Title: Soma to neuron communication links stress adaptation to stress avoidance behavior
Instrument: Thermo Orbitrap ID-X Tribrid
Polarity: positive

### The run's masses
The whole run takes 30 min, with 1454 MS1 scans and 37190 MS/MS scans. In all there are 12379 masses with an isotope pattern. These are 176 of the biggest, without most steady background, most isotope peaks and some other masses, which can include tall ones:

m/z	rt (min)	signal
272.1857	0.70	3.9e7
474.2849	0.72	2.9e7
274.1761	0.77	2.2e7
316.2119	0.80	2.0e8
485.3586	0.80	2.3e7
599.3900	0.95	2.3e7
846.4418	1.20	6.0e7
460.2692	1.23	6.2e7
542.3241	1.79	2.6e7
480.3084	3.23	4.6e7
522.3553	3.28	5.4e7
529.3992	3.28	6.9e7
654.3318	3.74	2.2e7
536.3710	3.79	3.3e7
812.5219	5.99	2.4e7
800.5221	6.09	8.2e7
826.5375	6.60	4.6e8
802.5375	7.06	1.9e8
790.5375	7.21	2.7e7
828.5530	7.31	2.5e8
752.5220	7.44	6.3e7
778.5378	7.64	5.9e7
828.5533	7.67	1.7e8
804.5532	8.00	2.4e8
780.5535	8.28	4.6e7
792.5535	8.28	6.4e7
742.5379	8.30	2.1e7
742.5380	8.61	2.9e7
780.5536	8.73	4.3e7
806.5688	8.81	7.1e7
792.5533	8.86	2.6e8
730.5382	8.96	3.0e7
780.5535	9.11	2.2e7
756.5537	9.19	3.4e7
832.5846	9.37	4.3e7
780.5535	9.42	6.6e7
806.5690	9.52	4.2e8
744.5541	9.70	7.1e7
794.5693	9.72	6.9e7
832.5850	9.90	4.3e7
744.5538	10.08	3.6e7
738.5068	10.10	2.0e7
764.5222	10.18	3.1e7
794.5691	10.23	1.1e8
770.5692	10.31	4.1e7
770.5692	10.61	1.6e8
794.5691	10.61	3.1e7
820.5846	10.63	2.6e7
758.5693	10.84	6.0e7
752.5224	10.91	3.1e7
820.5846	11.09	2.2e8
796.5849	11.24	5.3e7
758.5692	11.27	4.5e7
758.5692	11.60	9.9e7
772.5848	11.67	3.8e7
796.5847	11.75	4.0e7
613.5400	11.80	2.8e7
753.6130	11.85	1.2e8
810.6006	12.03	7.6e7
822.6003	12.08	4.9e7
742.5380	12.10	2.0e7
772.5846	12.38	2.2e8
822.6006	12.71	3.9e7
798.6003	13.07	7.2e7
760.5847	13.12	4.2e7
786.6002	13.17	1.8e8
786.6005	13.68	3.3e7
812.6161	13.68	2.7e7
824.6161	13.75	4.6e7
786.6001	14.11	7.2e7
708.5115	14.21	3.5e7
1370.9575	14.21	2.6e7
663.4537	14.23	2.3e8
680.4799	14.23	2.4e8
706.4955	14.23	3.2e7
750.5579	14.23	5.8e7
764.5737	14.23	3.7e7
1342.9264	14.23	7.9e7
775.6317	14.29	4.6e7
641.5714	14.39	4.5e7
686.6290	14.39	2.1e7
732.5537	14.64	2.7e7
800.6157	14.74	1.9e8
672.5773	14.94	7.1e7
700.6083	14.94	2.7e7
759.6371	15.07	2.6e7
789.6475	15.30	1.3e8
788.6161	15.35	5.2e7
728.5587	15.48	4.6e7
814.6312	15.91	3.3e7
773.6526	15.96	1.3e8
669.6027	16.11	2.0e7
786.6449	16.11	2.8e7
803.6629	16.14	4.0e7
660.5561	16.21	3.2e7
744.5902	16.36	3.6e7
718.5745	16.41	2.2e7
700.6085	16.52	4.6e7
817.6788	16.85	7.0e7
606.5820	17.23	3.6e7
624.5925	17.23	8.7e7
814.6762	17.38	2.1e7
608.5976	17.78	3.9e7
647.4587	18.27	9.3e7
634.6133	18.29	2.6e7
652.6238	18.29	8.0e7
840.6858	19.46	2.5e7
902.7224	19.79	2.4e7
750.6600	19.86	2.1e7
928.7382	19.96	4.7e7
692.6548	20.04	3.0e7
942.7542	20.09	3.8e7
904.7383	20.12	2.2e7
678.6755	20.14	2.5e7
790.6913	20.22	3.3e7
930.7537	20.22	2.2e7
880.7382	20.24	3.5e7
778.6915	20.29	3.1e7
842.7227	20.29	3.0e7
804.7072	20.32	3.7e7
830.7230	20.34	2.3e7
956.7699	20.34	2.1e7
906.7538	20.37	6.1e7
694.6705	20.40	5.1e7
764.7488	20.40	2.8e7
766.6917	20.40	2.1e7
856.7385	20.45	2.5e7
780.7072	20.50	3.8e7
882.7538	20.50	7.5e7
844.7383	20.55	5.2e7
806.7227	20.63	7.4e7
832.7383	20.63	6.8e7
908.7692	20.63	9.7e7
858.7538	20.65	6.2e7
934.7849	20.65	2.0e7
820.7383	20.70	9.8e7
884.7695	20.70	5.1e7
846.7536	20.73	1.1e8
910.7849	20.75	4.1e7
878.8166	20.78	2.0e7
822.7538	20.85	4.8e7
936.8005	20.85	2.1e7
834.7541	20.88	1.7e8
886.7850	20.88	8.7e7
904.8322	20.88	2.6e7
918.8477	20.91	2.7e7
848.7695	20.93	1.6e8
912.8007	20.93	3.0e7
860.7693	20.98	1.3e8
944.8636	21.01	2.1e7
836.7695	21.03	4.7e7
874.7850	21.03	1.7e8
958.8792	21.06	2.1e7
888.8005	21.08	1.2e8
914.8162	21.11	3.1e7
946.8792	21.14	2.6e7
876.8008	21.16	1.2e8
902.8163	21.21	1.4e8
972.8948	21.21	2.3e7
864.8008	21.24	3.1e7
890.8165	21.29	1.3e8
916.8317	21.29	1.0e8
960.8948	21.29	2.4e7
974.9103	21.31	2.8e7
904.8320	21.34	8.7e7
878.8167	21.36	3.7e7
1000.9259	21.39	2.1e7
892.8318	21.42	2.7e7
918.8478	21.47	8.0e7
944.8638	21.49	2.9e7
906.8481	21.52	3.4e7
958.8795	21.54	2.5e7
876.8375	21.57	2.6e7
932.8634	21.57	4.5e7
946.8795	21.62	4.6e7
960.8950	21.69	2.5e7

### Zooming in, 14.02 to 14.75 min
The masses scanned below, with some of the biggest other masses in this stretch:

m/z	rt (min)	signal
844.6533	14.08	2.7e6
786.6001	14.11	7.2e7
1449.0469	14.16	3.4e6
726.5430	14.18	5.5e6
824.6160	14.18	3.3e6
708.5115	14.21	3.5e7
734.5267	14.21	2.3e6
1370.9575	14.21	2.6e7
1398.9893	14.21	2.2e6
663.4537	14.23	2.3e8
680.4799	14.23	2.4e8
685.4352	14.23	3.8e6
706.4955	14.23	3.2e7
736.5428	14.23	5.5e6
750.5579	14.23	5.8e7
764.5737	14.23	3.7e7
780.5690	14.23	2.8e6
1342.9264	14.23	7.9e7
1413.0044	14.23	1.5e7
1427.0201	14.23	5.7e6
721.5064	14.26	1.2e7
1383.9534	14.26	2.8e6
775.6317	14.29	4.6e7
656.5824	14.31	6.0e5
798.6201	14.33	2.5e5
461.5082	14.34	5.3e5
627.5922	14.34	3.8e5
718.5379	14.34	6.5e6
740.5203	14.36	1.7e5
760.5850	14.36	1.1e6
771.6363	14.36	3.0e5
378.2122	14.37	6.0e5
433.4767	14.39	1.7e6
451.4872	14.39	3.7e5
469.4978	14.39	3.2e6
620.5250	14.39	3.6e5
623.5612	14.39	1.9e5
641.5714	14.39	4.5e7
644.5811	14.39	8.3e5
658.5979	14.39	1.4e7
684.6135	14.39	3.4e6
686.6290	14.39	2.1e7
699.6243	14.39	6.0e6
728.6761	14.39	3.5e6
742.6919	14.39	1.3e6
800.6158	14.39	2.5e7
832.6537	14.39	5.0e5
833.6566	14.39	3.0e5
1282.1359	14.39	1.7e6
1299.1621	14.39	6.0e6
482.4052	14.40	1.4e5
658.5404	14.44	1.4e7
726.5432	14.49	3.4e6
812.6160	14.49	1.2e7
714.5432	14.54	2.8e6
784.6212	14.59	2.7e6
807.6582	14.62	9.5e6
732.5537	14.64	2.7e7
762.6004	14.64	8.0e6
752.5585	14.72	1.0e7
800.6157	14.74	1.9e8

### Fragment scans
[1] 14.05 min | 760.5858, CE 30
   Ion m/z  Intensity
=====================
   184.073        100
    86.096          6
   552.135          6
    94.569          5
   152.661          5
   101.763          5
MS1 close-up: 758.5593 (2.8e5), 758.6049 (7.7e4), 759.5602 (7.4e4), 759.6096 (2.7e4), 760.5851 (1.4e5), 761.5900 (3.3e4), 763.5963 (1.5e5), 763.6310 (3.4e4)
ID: C42H83NO8P+; most likely C42H82NO8P as [M+H]+. No structure assigned. Likely class: Glycerophospholipids.
Peak formulas, by exact mass:
- 86.096: C5H12N+
- 184.073: C5H15NO4P+

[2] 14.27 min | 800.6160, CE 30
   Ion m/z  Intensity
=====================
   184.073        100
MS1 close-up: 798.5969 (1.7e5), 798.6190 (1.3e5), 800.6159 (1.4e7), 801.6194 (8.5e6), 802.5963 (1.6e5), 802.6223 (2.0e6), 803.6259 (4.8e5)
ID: C45H87NO8P+; most likely C45H86NO8P as [M+H]+. No structure assigned. Likely class: Glycerophospholipids.
Peak formulas, by exact mass:
- 184.073: C5H15NO4P+

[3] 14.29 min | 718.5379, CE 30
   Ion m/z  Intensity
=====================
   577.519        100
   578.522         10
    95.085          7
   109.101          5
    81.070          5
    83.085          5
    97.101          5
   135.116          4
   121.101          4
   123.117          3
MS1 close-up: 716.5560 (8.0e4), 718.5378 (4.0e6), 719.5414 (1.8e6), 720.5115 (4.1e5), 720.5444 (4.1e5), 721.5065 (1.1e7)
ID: Fragments are those of a phosphatidylethanolamine. Mass fits PE 34:1, C39H76NO8P, as [M+H]+. Sum composition; the individual chains are not resolved.
Peak formulas, by exact mass:
- 81.070: C6H9+
- 83.085: C6H11+
- 95.085: C7H11+
- 97.101: C7H13+
- 109.101: C8H13+
- 577.519: C37H69O4+

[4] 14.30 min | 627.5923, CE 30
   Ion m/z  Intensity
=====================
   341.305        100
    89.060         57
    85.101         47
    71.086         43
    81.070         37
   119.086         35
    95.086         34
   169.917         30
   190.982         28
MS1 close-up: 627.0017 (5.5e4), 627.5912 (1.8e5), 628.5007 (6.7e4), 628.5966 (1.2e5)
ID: C39H79O5+ fits the precursor's mass; [M+H]+ of C39H78O5. Structure not assigned.
Peak formulas, by exact mass:
- 71.086: C5H11+
- 81.070: C6H9+
- 85.101: C6H13+
- 95.086: C7H11+
- 341.305: C21H41O3+

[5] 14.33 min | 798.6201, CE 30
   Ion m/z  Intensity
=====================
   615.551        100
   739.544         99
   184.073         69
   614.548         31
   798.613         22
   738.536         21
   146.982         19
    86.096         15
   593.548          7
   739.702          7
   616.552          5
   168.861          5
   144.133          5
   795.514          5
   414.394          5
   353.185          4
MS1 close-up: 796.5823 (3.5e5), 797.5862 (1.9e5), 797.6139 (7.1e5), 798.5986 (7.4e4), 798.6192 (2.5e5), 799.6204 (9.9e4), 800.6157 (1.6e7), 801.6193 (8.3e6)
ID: Neutral losses: C3H9N to 739.544. Low-mass fragments fit 86.096 C5H12N+.

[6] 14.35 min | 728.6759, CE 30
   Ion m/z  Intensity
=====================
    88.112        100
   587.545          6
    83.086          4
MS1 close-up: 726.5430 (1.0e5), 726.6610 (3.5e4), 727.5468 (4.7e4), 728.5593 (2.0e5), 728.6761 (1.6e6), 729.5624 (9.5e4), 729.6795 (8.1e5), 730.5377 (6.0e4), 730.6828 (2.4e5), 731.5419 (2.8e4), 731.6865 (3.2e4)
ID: Tentative formulas, best first: C44H90NO6+ 0.84. Low-mass fragments fit 88.112 C5H14N+.

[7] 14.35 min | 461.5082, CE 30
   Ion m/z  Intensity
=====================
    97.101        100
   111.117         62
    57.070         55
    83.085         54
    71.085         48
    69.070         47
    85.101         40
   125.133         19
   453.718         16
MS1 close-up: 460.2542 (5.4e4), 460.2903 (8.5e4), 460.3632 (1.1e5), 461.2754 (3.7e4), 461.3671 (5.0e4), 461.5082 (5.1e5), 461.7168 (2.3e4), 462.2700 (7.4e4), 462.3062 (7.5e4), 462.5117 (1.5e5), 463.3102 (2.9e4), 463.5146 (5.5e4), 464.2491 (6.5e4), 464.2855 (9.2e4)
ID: Formula only (level 4): ion C33H65+; adduct uncertain.
Peak formulas, by exact mass:
- 57.070: C4H9+
- 69.070: C5H9+
- 71.085: C5H11+
- 83.085: C6H11+
- 85.101: C6H13+
- 97.101: C7H13+
- 111.117: C8H15+
- 125.133: C9H17+

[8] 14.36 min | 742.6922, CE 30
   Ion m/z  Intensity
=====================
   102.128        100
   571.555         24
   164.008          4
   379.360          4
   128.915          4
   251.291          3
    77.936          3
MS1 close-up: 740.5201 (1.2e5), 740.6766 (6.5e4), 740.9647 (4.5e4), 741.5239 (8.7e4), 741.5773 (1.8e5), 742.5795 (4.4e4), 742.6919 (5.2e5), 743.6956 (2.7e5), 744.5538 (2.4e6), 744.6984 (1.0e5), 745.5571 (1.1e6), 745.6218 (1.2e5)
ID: Tentative formulas, best first: C45H92NO6+ 0.30. Low-mass fragments fit 102.128 C6H16N+.

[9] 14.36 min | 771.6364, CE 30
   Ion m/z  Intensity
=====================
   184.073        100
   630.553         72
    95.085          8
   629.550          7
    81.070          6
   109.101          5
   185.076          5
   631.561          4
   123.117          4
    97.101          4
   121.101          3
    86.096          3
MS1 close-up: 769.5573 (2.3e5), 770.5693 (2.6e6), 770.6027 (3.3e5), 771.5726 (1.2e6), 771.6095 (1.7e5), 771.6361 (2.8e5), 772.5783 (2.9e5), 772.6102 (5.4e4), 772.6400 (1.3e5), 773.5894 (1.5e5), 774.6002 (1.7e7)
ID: Low-mass fragments fit 109.101 C8H13+, 95.085 C7H11+, 81.070 C6H9+. The spectrum may be mixed.

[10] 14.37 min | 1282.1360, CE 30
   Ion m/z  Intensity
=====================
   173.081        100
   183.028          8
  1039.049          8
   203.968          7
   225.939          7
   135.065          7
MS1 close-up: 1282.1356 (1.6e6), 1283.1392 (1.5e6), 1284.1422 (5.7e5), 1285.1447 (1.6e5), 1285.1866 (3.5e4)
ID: Low-mass fragments fit 173.081 C8H13O4+, 135.065 C5H11O4+.

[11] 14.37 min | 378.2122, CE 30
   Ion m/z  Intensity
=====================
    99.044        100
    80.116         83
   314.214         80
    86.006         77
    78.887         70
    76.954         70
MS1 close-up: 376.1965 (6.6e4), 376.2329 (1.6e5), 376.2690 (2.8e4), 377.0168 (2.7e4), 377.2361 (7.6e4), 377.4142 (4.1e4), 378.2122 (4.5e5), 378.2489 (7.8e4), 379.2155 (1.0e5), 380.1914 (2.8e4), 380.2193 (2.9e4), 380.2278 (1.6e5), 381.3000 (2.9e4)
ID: Ion formula probably C17H32NO8+. A better scan would help confirm this. Some main peaks are unassigned, so the spectrum may be mixed.

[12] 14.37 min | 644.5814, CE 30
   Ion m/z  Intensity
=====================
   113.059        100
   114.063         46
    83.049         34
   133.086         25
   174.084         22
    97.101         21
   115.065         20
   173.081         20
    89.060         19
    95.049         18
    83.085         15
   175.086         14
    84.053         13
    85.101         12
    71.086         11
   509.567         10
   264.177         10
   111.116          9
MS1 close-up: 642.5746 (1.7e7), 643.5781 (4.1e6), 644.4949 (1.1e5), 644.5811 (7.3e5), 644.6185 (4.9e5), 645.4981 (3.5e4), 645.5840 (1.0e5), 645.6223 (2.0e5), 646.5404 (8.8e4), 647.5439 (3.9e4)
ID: Low-mass fragments fit 133.086 C6H13O3+, 113.059 C6H9O2+, 97.101 C7H13+, 95.049 C6H7O+, 89.060 C4H9O2+, 85.101 C6H13+, 83.085 C6H11+, 83.049 C5H7O+, 71.086 C5H11+.

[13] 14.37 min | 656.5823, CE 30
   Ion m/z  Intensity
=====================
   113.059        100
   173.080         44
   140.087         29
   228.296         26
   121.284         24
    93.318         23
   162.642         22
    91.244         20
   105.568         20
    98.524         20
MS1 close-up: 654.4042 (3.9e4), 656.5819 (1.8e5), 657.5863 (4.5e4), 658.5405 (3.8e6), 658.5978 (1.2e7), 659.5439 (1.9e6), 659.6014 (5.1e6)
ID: Ion formula probably C39H78NO6+. A better scan would help confirm this. Some main peaks are unassigned, so the spectrum may be mixed.

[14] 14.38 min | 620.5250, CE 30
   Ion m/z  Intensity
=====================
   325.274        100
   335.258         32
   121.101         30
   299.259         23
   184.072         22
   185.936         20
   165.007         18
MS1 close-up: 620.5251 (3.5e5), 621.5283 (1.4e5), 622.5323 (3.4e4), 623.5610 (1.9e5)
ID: Composition C38H70NO5+; not identified further.

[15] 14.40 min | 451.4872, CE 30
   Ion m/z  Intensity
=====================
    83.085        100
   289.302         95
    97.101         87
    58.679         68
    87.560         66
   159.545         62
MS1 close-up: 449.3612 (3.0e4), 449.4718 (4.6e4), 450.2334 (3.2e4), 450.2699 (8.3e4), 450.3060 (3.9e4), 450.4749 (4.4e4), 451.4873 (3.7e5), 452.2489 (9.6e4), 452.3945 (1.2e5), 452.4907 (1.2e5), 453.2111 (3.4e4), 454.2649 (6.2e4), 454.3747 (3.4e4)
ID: Ion formula probably C31H63O+. Some main peaks are unassigned, so the spectrum may be mixed.

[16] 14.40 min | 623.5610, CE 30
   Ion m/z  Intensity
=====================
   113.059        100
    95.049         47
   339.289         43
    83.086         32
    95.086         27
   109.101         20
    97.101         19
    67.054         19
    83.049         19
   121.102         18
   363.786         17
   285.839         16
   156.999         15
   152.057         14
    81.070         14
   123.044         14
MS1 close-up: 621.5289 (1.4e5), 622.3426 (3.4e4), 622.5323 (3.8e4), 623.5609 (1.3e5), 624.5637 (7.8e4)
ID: Ion formula probably C39H75O5+.
Peak formulas, by exact mass:
- 67.054: C5H7+
- 81.070: C6H9+
- 83.049: C5H7O+
- 83.086: C6H11+
- 95.049: C6H7O+
- 95.086: C7H11+
- 97.101: C7H13+
- 109.101: C8H13+
- 113.059: C6H9O2+
- 123.044: C7H7O2+
- 339.289: C21H39O3+

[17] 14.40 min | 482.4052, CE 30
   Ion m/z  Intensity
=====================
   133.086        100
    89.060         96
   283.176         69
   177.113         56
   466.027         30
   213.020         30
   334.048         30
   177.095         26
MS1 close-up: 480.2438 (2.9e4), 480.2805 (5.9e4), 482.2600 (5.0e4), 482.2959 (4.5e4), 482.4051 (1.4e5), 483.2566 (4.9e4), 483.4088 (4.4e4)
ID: [M+NH4]+ of C25H52O7; a weak lead is CCCCCCCCCCCCCOCCOCCOCCOCCOCCOCCO or something close to it.

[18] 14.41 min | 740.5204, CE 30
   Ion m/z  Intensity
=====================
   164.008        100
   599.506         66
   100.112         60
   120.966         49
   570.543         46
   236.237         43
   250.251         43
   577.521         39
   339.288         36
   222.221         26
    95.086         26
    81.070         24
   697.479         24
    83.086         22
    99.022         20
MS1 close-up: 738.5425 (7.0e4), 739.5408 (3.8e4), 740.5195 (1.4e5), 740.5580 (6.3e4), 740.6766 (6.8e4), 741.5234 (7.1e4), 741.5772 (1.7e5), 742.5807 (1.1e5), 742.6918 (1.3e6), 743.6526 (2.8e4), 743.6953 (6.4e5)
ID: Elutes with scan 3, and the two masses fit one molecule, C39H76NO8P, as [M+H]+ there and [M+Na]+ here. So this ion is probably C39H76NNaO8P+.
Peak formulas, by exact mass:
- 81.070: C6H9+
- 83.086: C6H11+
- 95.086: C7H11+
- 100.112: C6H14N+
- 164.008: C2H8NNaO4P+
- 222.221: C15H28N+
- 236.237: C16H30N+
- 339.288: C21H39O3+
- 570.543: C35H72NO4+

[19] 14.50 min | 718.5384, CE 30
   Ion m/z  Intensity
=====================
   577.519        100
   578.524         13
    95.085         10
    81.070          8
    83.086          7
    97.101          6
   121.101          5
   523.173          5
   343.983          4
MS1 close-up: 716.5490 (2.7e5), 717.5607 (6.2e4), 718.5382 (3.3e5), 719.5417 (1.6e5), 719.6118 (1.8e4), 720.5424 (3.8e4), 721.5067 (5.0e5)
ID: phosphatidylethanolamine; PE 34:1; C39H76NO8P; [M+H]+.
Peak formulas, by exact mass:
- 81.070: C6H9+
- 83.086: C6H11+
- 95.085: C7H11+
- 97.101: C7H13+
- 121.101: C9H13+
- 577.519: C37H69O4+

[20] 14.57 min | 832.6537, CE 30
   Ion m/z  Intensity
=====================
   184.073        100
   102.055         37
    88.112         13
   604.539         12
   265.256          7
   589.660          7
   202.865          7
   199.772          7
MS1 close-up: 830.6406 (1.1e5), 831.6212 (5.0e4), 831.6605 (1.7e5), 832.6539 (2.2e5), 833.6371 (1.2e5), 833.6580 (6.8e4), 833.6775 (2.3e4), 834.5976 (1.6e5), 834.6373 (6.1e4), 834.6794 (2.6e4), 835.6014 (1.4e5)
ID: Low-mass fragments fit 102.055 C4H8NO2+, 88.112 C5H14N+.

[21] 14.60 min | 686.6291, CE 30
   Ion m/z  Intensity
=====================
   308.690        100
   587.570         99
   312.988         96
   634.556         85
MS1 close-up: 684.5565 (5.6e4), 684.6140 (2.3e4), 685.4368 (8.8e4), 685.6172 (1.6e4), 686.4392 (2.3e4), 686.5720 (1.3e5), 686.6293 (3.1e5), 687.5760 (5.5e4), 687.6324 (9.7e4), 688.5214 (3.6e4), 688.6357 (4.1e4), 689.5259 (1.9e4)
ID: Reads as inorganic or metal-containing ion.

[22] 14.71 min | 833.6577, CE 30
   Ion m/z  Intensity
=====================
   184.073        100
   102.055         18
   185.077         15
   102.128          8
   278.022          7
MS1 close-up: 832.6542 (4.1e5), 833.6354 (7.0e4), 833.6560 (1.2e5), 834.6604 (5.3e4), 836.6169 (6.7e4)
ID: Low-mass fragments fit 102.128 C6H16N+, 102.055 C4H8NO2+.

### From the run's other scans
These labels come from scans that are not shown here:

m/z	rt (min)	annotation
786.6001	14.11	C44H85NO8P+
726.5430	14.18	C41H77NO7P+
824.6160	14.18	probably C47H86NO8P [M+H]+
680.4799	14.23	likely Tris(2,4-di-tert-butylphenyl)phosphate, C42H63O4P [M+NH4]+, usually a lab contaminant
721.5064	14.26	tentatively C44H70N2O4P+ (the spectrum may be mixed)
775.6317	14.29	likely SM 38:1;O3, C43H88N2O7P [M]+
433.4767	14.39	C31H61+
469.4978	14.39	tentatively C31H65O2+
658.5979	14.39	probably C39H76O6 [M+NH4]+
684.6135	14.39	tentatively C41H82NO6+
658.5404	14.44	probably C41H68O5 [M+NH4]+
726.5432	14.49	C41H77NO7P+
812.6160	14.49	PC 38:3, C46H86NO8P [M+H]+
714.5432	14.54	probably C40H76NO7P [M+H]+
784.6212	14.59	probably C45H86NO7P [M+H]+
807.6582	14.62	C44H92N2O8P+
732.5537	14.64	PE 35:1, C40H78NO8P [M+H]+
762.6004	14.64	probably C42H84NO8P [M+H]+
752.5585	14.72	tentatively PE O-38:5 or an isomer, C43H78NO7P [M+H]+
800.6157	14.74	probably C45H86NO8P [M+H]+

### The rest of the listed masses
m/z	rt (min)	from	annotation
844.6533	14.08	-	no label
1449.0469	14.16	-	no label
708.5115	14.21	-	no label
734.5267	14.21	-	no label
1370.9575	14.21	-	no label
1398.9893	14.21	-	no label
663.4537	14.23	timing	probably [M+H]+ of the molecule that gives 680.4799 (likely Tris(2,4-di-tert-butylphenyl)phosphate), usually a lab contaminant
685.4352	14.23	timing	probably [M+Na]+ of the molecule that gives 680.4799 (likely Tris(2,4-di-tert-butylphenyl)phosphate), usually a lab contaminant
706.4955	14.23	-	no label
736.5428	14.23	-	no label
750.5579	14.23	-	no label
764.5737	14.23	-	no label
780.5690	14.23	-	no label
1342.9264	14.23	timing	probably [2M+NH4]+ of the molecule that gives 680.4799 (likely Tris(2,4-di-tert-butylphenyl)phosphate), usually a lab contaminant
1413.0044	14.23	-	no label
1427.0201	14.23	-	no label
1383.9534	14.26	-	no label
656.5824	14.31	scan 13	tentatively C39H78NO6+ (the spectrum may be mixed)
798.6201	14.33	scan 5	no label
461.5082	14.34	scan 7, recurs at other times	C33H65+ (perhaps background, or a peak's tail)
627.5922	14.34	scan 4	probably C39H78O5 [M+H]+
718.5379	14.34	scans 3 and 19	PE 34:1, C39H76NO8P [M+H]+
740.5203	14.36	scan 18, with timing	probably [M+Na]+ of the molecule that gives 718.5379 (PE 34:1)
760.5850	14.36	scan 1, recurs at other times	probably C42H82NO8P [M+H]+ (perhaps background, or a peak's tail)
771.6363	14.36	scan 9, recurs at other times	no label (perhaps background, or a peak's tail)
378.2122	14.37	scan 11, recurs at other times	tentatively C17H32NO8+ (the spectrum may be mixed) (perhaps background, or a peak's tail)
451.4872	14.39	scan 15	tentatively C31H63O+ (the spectrum may be mixed)
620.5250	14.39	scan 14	probably C38H70NO5+
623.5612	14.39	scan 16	tentatively C39H75O5+
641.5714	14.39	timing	probably [M+H]+ of the molecule that gives 658.5979 (C39H76O6)
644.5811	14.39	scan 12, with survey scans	probably an isotope peak of 641.5714
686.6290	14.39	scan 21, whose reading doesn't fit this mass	no label
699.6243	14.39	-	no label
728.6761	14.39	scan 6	no label
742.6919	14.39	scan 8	no label
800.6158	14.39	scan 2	probably C45H86NO8P [M+H]+
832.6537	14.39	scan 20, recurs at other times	no label (perhaps background, or a peak's tail)
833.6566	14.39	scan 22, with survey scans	probably an isotope peak of 832.6537
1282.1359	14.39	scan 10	no label
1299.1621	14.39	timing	probably [2M+NH4]+ of the molecule that gives 658.5979 (C39H76O6)
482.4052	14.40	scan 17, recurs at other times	tentatively CCCCCCCCCCCCCOCCOCCOCCOCCOCCOCCO or an isomer, C25H52O7 [M+NH4]+, usually a lab contaminant (perhaps background, or a peak's tail)

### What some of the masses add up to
- At 14.23 min, 4 masses probably come from one molecule, likely Tris(2,4-di-tert-butylphenyl)phosphate (C42H63O4P), usually a lab contaminant: 680.4799 [M+NH4]+, 663.4537 [M+H]+, 685.4352 [M+Na]+ and 1342.9264 [2M+NH4]+.
- At 14.34 min, 2 masses probably come from one molecule, PE 34:1 (C39H76NO8P): 718.5379 [M+H]+ and 740.5203 [M+Na]+.
- At 14.39 min, 3 masses probably come from one molecule, C39H76O6: 658.5979 [M+NH4]+, 641.5714 [M+H]+ and 1299.1621 [2M+NH4]+.